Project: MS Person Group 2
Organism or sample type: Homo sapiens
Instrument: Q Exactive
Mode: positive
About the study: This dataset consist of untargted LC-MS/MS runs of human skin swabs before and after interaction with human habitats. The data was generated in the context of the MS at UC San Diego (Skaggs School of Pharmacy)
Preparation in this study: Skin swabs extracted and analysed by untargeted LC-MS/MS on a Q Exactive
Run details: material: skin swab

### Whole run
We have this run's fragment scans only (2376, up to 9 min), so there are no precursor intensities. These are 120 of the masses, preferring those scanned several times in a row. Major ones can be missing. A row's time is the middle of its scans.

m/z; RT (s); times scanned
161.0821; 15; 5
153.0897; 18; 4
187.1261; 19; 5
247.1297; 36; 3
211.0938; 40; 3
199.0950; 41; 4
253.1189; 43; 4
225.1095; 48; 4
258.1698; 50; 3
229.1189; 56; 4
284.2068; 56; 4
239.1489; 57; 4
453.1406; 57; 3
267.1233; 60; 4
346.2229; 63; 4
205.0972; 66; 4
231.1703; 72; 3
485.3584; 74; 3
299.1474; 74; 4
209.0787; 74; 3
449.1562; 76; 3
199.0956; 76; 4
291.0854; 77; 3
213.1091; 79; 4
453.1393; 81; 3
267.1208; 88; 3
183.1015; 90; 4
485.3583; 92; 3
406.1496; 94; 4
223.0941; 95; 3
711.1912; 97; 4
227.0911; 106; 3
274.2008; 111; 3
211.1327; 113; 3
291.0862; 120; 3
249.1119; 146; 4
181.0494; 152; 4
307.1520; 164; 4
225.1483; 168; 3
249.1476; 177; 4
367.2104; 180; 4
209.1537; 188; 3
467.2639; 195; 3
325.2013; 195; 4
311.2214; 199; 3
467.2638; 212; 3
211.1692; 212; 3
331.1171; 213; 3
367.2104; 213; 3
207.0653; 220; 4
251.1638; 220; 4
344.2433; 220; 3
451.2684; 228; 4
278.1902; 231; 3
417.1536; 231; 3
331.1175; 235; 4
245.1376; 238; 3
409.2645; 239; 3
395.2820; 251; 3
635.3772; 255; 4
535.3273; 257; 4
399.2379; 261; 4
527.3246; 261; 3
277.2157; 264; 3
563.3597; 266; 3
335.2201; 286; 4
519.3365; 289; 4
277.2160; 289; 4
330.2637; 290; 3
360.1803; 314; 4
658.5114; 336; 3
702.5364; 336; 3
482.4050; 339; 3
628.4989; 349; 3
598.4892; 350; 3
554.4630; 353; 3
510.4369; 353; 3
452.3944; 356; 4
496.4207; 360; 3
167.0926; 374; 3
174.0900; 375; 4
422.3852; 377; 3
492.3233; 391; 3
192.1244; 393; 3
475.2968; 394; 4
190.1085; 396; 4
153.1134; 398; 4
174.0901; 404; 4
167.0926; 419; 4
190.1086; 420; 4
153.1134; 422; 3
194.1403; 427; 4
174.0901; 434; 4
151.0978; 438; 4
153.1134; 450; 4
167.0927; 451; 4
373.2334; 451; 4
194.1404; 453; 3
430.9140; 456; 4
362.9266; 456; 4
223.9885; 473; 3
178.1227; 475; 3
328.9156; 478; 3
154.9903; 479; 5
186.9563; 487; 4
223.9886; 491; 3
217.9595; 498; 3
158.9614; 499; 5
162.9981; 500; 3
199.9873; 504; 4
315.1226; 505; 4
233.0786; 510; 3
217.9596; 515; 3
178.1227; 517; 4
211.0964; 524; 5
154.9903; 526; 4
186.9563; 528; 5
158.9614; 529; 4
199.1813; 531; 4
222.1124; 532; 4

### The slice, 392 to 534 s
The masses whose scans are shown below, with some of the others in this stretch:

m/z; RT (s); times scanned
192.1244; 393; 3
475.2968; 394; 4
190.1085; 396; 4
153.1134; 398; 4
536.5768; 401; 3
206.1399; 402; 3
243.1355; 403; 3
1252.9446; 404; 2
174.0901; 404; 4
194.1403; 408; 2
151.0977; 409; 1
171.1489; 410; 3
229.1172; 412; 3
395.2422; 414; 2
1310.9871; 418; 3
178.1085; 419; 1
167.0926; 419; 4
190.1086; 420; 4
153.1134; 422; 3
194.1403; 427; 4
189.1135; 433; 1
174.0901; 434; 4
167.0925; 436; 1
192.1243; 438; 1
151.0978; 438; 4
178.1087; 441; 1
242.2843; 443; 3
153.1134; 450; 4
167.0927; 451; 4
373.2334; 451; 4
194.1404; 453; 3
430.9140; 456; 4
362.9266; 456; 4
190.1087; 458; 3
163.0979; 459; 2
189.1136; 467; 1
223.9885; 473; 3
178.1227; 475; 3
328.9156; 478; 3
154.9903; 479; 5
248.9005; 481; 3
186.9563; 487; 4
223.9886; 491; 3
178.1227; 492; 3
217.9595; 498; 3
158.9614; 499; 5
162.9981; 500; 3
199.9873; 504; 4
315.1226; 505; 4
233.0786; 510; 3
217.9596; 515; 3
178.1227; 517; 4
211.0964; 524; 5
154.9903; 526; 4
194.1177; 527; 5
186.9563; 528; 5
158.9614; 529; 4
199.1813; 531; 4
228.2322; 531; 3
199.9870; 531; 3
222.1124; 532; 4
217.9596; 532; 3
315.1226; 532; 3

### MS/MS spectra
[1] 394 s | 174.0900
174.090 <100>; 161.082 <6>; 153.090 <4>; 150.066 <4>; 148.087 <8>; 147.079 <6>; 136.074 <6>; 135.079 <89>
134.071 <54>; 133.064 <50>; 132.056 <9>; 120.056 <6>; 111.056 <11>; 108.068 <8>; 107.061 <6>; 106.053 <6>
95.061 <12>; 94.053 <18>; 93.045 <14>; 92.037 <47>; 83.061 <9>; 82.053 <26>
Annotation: Low-mass fragments fit 134.071 C7H8N3+, 132.056 C7H6N3+, 120.056 C6H6N3+, 107.061 C6H7N2+, 95.061 C5H7N2+.

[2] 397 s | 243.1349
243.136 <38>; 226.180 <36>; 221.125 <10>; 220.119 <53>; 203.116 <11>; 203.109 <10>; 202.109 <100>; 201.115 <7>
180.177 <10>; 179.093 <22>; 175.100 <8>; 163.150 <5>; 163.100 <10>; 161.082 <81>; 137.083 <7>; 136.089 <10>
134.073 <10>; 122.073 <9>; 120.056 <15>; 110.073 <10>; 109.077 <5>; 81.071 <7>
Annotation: Ion formula C12H15N6+; adduct and structure open. Another ion of the same compound would help confirm this. Confidence 0.97.
Peaks:
  81.071 = C6H9+
  120.056 = C6H6N3+
  137.083 = C6H9N4+
  161.082 = C8H9N4+
  202.109 = C10H12N5+
  243.136 = precursor

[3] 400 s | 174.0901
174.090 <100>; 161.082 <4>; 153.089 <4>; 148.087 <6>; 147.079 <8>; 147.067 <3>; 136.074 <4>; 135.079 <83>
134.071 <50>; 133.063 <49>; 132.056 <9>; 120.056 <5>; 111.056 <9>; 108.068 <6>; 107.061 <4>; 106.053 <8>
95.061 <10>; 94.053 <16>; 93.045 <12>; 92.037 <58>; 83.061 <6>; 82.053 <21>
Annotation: Low-mass fragments fit 134.071 C7H8N3+, 132.056 C7H6N3+, 120.056 C6H6N3+, 107.061 C6H7N2+.

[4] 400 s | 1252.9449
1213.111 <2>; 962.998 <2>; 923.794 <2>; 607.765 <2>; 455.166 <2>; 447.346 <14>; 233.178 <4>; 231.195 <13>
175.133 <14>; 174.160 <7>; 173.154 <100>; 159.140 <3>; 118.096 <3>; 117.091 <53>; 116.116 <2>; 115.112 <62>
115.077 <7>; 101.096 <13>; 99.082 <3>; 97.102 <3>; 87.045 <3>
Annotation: Low-mass fragments fit 117.091 C6H13O2+, 115.112 C7H15O+, 101.096 C6H13O+.

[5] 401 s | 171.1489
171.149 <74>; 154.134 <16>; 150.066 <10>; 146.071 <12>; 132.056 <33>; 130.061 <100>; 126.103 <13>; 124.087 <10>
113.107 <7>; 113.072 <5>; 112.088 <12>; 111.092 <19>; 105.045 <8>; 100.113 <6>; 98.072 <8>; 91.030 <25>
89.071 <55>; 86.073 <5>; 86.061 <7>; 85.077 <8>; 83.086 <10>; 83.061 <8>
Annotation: Best ion formula, uncertain: C9H19N2O+. A better scan would help confirm this.

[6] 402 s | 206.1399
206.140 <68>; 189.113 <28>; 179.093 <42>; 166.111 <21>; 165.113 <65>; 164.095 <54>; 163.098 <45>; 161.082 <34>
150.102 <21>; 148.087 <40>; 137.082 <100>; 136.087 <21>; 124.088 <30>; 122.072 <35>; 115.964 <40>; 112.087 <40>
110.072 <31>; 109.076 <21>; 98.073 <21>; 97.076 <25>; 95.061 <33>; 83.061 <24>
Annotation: Best ion formula, uncertain: C10H16N5+. Confidence 0.68.
Peaks:
  83.061 = C4H7N2+
  95.061 = C5H7N2+
  97.076 = C5H9N2+
  109.076 = C6H9N2+
  110.072 = C5H8N3+
  112.087 = C5H10N3+
  122.072 = C6H8N3+
  136.087 = C7H10N3+
  137.082 = C6H9N4+
  148.087 = C8H10N3+
  150.102 = C8H12N3+
  161.082 = C8H9N4+
  163.098 = C8H11N4+
  165.113 = C8H13N4+
  189.113 = C10H13N4+
  206.140 = precursor

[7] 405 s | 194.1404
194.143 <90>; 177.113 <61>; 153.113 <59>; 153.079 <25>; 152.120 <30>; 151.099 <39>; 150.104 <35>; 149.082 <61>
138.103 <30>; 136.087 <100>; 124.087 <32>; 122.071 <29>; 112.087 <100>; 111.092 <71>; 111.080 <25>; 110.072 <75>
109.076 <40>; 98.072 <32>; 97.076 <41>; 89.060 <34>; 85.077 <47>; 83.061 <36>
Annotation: Tentative formulas, best first: C9H16N5+ 0.84. The first would be C9H15N5 as [M+H]+. Assuming C9H16N5+: assigned ions: 153.113 C7H13N4+, 149.082 C7H9N4+, 138.103 C7H12N3+, 136.087 C7H10N3+, 124.087 C6H10N3+, 122.071 C6H8N3+, 112.087 C5H10N3+, 111.092 C6H11N2+, 110.072 C5H8N3+, 109.076 C6H9N2+, 98.072 C4H8N3+, 97.076 C5H9N2+, 85.077 C4H9N2+, 83.061 C4H7N2+. Neutral losses: NH3 to 177.113, C2H7N to 149.082.

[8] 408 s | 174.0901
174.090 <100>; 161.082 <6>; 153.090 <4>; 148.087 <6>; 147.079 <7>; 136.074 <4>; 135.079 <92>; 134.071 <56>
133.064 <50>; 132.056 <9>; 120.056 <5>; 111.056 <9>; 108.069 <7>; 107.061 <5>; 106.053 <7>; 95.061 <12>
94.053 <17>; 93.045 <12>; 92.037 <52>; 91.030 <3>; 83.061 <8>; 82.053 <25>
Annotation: Low-mass fragments fit 134.071 C7H8N3+, 132.056 C7H6N3+, 120.056 C6H6N3+, 107.061 C6H7N2+.

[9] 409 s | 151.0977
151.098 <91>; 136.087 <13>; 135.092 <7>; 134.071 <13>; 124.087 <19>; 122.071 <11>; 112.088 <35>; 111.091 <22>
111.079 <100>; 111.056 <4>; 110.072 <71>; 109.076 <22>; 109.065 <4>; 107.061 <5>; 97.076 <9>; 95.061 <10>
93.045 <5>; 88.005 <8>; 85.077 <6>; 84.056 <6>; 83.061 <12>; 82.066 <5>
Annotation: Ion formula C7H11N4+; adduct and structure open. Confidence 0.99.
Peaks:
  82.066 = C5H8N+
  83.061 = C4H7N2+
  84.056 = C3H6N3+
  85.077 = C4H9N2+
  93.045 = C5H5N2+
  95.061 = C5H7N2+
  97.076 = C5H9N2+
  107.061 = C6H7N2+
  109.076 = C6H9N2+
  110.072 = C5H8N3+
  111.091 = C6H11N2+
  112.088 = C5H10N3+
  122.071 = C6H8N3+
  124.087 = C6H10N3+
  134.071 = C7H8N3+
  151.098 = precursor

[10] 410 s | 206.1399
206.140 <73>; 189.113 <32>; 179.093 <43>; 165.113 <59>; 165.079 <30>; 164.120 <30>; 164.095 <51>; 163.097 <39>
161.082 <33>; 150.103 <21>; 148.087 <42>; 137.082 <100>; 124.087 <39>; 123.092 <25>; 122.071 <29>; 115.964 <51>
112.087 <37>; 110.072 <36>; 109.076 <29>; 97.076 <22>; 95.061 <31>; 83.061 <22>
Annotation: Best ion formula, uncertain: C10H16N5+. Confidence 0.68.
Peaks:
  83.061 = C4H7N2+
  95.061 = C5H7N2+
  97.076 = C5H9N2+
  109.076 = C6H9N2+
  110.072 = C5H8N3+
  112.087 = C5H10N3+
  122.071 = C6H8N3+
  124.087 = C6H10N3+
  137.082 = C6H9N4+
  148.087 = C8H10N3+
  150.103 = C8H12N3+
  161.082 = C8H9N4+
  163.097 = C8H11N4+
  165.113 = C8H13N4+
  189.113 = C10H13N4+
  206.140 = precursor

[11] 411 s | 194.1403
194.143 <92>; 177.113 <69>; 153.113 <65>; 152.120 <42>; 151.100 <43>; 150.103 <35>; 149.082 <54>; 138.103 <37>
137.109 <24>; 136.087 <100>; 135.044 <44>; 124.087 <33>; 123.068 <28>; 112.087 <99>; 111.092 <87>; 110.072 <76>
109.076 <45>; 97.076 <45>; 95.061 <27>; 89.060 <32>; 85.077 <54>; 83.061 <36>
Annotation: Tentative formulas, best first: C9H16N5+ 0.89. The first would be C9H15N5 as [M+H]+. Assuming C9H16N5+: fragments: 153.113 C7H13N4+, 150.103 C8H12N3+, 149.082 C7H9N4+, 138.103 C7H12N3+, 136.087 C7H10N3+, 124.087 C6H10N3+, 112.087 C5H10N3+, 111.092 C6H11N2+, 110.072 C5H8N3+, 109.076 C6H9N2+, 97.076 C5H9N2+, 95.061 C5H7N2+, 85.077 C4H9N2+, 83.061 C4H7N2+. Neutral losses: NH3 to 177.113, C2H7N to 149.082.

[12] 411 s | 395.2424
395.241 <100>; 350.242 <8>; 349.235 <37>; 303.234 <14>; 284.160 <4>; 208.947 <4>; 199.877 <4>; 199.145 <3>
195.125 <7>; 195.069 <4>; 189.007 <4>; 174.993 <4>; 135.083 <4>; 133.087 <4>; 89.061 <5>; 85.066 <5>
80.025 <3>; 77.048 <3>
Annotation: Best ion formula, uncertain: C20H36NaO6+. A better scan would help confirm this. Confidence 0.71.
Peaks:
  303.234 = C20H31O2+
  349.235 = C19H34NaO4+
  395.241 = precursor

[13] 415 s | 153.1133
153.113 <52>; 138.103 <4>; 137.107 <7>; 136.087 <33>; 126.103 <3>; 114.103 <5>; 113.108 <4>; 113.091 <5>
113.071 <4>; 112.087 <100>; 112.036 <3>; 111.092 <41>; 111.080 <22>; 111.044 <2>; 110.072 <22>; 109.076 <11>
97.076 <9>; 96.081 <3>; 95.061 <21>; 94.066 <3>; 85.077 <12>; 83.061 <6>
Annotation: Ion formula C7H13N4+; adduct and structure open. Confidence 1.00.
Peaks:
  83.061 = C4H7N2+
  85.077 = C4H9N2+
  95.061 = C5H7N2+
  97.076 = C5H9N2+
  109.076 = C6H9N2+
  110.072 = C5H8N3+
  111.092 = C6H11N2+
  112.087 = C5H10N3+
  114.103 = C5H12N3+
  136.087 = C7H10N3+
  153.113 = precursor

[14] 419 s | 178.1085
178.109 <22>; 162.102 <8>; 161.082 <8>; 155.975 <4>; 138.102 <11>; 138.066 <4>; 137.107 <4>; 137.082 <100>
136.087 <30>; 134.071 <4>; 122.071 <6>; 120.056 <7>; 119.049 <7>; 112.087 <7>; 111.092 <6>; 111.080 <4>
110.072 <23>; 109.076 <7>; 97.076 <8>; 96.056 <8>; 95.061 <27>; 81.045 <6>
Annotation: Ion formula C8H12N5+; adduct and structure open. Confidence 1.00.
Peaks:
  81.045 = C4H5N2+
  95.061 = C5H7N2+
  96.056 = C4H6N3+
  97.076 = C5H9N2+
  109.076 = C6H9N2+
  110.072 = C5H8N3+
  111.092 = C6H11N2+
  112.087 = C5H10N3+
  120.056 = C6H6N3+
  122.071 = C6H8N3+
  134.071 = C7H8N3+
  136.087 = C7H10N3+
  137.082 = C6H9N4+
  138.102 = C7H12N3+
  161.082 = C8H9N4+
  178.109 = precursor

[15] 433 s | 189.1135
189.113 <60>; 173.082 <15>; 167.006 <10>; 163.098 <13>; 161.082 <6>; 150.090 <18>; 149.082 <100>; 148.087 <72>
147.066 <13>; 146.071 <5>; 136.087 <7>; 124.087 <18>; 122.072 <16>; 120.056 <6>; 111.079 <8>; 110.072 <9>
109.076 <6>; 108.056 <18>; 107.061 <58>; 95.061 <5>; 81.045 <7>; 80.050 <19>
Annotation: Best ion formula, uncertain: C10H13N4+. Confidence 0.88.
Peaks:
  80.050 = C5H6N+
  81.045 = C4H5N2+
  95.061 = C5H7N2+
  107.061 = C6H7N2+
  108.056 = C5H6N3+
  109.076 = C6H9N2+
  110.072 = C5H8N3+
  120.056 = C6H6N3+
  122.072 = C6H8N3+
  124.087 = C6H10N3+
  136.087 = C7H10N3+
  146.071 = C8H8N3+
  147.066 = C7H7N4+
  148.087 = C8H10N3+
  149.082 = C7H9N4+
  150.090 = C7H10N4+•
  161.082 = C8H9N4+
  163.098 = C8H11N4+
  173.082 = C9H9N4+
  189.113 = precursor

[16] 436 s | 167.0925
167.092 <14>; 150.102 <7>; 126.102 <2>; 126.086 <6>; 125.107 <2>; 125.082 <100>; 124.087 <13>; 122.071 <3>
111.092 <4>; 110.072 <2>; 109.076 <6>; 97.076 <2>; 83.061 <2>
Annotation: C7H11N4O+; most likely C7H10N4O as [M+H]+. No structure assigned. Confidence 0.95.
Chance of each structure for C7H10N4O [M+H]+:
  CC(=O)Nc1nc(C)nc(C)n1 (in silico), p=6%
  CC(=O)Nc1nnc(C)c(C)n1 (in silico), p=5%
  N-[6-(methylamino)pyrimidin-4-yl]acetamide, CNc1cc(NC(C)=O)ncn1, p=4%
  not listed, p=85%
Peaks:
  109.076 = C6H9N2+
  124.087 = C6H10N3+
  125.082 = C5H9N4+
  167.092 = precursor

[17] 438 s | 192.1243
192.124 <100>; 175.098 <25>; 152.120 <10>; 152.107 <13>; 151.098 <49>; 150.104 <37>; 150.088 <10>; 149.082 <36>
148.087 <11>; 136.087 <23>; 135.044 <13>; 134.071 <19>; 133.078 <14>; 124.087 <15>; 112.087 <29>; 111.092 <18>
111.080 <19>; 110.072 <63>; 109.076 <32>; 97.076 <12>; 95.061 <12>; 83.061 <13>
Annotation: Ion formula C9H14N5+; adduct and structure open. Confidence 0.96.
Peaks:
  83.061 = C4H7N2+
  95.061 = C5H7N2+
  97.076 = C5H9N2+
  109.076 = C6H9N2+
  110.072 = C5H8N3+
  111.092 = C6H11N2+
  112.087 = C5H10N3+
  124.087 = C6H10N3+
  134.071 = C7H8N3+
  136.087 = C7H10N3+
  148.087 = C8H10N3+
  149.082 = C7H9N4+
  151.098 = C7H11N4+
  175.098 = C9H11N4+
  192.124 = precursor

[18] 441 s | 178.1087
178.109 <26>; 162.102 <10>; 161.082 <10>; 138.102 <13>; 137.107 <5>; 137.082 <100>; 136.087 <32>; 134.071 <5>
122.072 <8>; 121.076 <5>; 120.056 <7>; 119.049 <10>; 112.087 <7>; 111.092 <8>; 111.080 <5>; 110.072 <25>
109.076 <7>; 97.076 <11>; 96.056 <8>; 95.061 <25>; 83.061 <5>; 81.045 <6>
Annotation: Ion formula C8H12N5+; adduct and structure open. Confidence 1.00.
Peaks:
  81.045 = C4H5N2+
  83.061 = C4H7N2+
  95.061 = C5H7N2+
  96.056 = C4H6N3+
  97.076 = C5H9N2+
  109.076 = C6H9N2+
  110.072 = C5H8N3+
  111.092 = C6H11N2+
  112.087 = C5H10N3+
  120.056 = C6H6N3+
  121.076 = C7H9N2+
  122.072 = C6H8N3+
  134.071 = C7H8N3+
  136.087 = C7H10N3+
  137.082 = C6H9N4+
  138.102 = C7H12N3+
  161.082 = C8H9N4+
  178.109 = precursor

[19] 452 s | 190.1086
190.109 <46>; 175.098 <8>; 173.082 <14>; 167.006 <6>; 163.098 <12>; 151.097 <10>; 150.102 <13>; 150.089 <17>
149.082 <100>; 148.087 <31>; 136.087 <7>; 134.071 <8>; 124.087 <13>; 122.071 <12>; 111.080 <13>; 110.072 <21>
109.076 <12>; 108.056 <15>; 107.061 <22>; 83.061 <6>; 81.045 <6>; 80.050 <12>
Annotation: Ion formula C9H12N5+; adduct and structure open. Confidence 0.97.
Peaks:
  80.050 = C5H6N+
  81.045 = C4H5N2+
  83.061 = C4H7N2+
  107.061 = C6H7N2+
  108.056 = C5H6N3+
  109.076 = C6H9N2+
  110.072 = C5H8N3+
  122.071 = C6H8N3+
  124.087 = C6H10N3+
  134.071 = C7H8N3+
  136.087 = C7H10N3+
  148.087 = C8H10N3+
  149.082 = C7H9N4+
  150.102 = C8H12N3+
  151.097 = C7H11N4+
  163.098 = C8H11N4+
  173.082 = C9H9N4+
  190.109 = precursor

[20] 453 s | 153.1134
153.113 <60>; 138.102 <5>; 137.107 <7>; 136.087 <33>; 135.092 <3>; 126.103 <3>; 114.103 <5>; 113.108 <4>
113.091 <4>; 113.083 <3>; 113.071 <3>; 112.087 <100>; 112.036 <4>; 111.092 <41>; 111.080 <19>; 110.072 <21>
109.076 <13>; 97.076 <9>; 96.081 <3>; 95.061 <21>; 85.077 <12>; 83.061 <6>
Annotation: Ion formula C7H13N4+; adduct and structure open. Confidence 1.00.
Peaks:
  83.061 = C4H7N2+
  85.077 = C4H9N2+
  95.061 = C5H7N2+
  97.076 = C5H9N2+
  109.076 = C6H9N2+
  110.072 = C5H8N3+
  111.092 = C6H11N2+
  112.087 = C5H10N3+
  113.108 = C6H13N2+
  114.103 = C5H12N3+
  136.087 = C7H10N3+
  153.113 = precursor

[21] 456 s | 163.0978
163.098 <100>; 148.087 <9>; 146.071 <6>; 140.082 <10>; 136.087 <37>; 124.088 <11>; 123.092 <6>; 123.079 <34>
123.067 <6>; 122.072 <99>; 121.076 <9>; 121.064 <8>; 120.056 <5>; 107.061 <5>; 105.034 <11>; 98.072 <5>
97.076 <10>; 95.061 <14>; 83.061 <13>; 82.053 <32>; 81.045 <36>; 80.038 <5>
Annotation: Ion formula C8H11N4+; adduct and structure open. Confidence 1.00.
Peaks:
  81.045 = C4H5N2+
  83.061 = C4H7N2+
  95.061 = C5H7N2+
  97.076 = C5H9N2+
  98.072 = C4H8N3+
  107.061 = C6H7N2+
  120.056 = C6H6N3+
  121.076 = C7H9N2+
  122.072 = C6H8N3+
  124.088 = C6H10N3+
  136.087 = C7H10N3+
  146.071 = C8H8N3+
  163.098 = precursor

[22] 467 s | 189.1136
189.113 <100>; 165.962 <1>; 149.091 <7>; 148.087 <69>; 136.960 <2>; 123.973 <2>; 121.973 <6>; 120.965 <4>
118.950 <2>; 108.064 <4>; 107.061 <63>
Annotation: Ion formula C10H13N4+; adduct and structure open. Confidence 1.00.
Peaks:
  107.061 = C6H7N2+
  148.087 = C8H10N3+
  189.113 = precursor

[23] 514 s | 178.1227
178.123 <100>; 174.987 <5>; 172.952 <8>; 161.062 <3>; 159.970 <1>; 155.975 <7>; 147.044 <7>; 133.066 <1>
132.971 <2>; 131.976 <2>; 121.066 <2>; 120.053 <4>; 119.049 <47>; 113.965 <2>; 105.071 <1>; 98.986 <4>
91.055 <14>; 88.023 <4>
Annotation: Ion formula C11H16NO+; adduct and structure open. Confidence 1.00.
Peaks:
  91.055 = C7H7+
  119.049 = C8H7O+
  121.066 = C8H9O+
  178.123 = precursor

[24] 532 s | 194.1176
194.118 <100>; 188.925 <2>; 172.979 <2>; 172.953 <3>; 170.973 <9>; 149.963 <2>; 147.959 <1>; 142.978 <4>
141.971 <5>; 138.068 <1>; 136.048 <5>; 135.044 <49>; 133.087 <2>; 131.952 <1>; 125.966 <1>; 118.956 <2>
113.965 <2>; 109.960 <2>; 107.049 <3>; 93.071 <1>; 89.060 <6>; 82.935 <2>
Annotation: Ion formula C11H16NO2+; adduct and structure open. Confidence 0.90.
Peaks:
  107.049 = C7H7O+
  135.044 = C8H7O2+
  194.118 = precursor

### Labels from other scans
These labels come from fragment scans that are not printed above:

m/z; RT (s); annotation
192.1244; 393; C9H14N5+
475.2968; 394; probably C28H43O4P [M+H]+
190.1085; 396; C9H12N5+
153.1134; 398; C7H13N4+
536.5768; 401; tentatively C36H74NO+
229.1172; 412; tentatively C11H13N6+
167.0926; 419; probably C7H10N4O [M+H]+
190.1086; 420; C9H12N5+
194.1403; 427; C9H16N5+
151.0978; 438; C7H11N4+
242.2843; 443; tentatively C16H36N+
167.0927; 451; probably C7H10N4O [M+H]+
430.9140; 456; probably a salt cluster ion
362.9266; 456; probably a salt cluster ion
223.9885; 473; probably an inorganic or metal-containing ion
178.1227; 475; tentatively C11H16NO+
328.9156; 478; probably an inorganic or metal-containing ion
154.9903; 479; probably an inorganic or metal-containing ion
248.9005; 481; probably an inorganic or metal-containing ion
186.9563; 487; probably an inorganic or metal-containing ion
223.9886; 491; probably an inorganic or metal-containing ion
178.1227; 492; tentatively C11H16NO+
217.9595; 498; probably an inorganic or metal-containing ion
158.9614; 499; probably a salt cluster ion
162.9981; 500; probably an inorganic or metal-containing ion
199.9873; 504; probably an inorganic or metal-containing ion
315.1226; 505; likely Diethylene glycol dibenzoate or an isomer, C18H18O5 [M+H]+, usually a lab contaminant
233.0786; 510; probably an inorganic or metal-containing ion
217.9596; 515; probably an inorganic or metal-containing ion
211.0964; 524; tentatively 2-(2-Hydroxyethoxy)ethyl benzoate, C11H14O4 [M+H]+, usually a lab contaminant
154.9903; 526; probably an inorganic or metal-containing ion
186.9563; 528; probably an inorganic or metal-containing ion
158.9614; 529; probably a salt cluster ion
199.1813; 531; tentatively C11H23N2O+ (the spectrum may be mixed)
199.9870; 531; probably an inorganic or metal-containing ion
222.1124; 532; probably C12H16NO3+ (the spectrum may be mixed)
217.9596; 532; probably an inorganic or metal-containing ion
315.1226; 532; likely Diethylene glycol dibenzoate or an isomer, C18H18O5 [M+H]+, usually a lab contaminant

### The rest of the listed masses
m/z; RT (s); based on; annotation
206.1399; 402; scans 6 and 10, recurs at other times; tentatively C10H16N5+ (perhaps background, or a peak's tail)
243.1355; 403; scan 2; probably C12H15N6+
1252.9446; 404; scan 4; not assigned
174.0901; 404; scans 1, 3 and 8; not assigned
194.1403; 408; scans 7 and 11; not assigned
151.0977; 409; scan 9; C7H11N4+
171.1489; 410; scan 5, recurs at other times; tentatively C9H19N2O+ (perhaps background, or a peak's tail)
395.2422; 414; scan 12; tentatively C20H36NaO6+
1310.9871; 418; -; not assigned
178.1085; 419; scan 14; C8H12N5+
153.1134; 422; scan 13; C7H13N4+
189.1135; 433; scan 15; tentatively C10H13N4+
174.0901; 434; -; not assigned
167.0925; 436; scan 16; probably C7H10N4O [M+H]+
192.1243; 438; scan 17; C9H14N5+
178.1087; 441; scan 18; C8H12N5+
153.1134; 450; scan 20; C7H13N4+
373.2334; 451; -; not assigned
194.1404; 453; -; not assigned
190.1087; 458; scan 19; C9H12N5+
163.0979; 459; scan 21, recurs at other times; C8H11N4+ (perhaps background, or a peak's tail)
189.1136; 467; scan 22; C10H13N4+
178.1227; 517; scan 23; C11H16NO+
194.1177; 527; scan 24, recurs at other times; C11H16NO2+ (perhaps background, or a peak's tail)
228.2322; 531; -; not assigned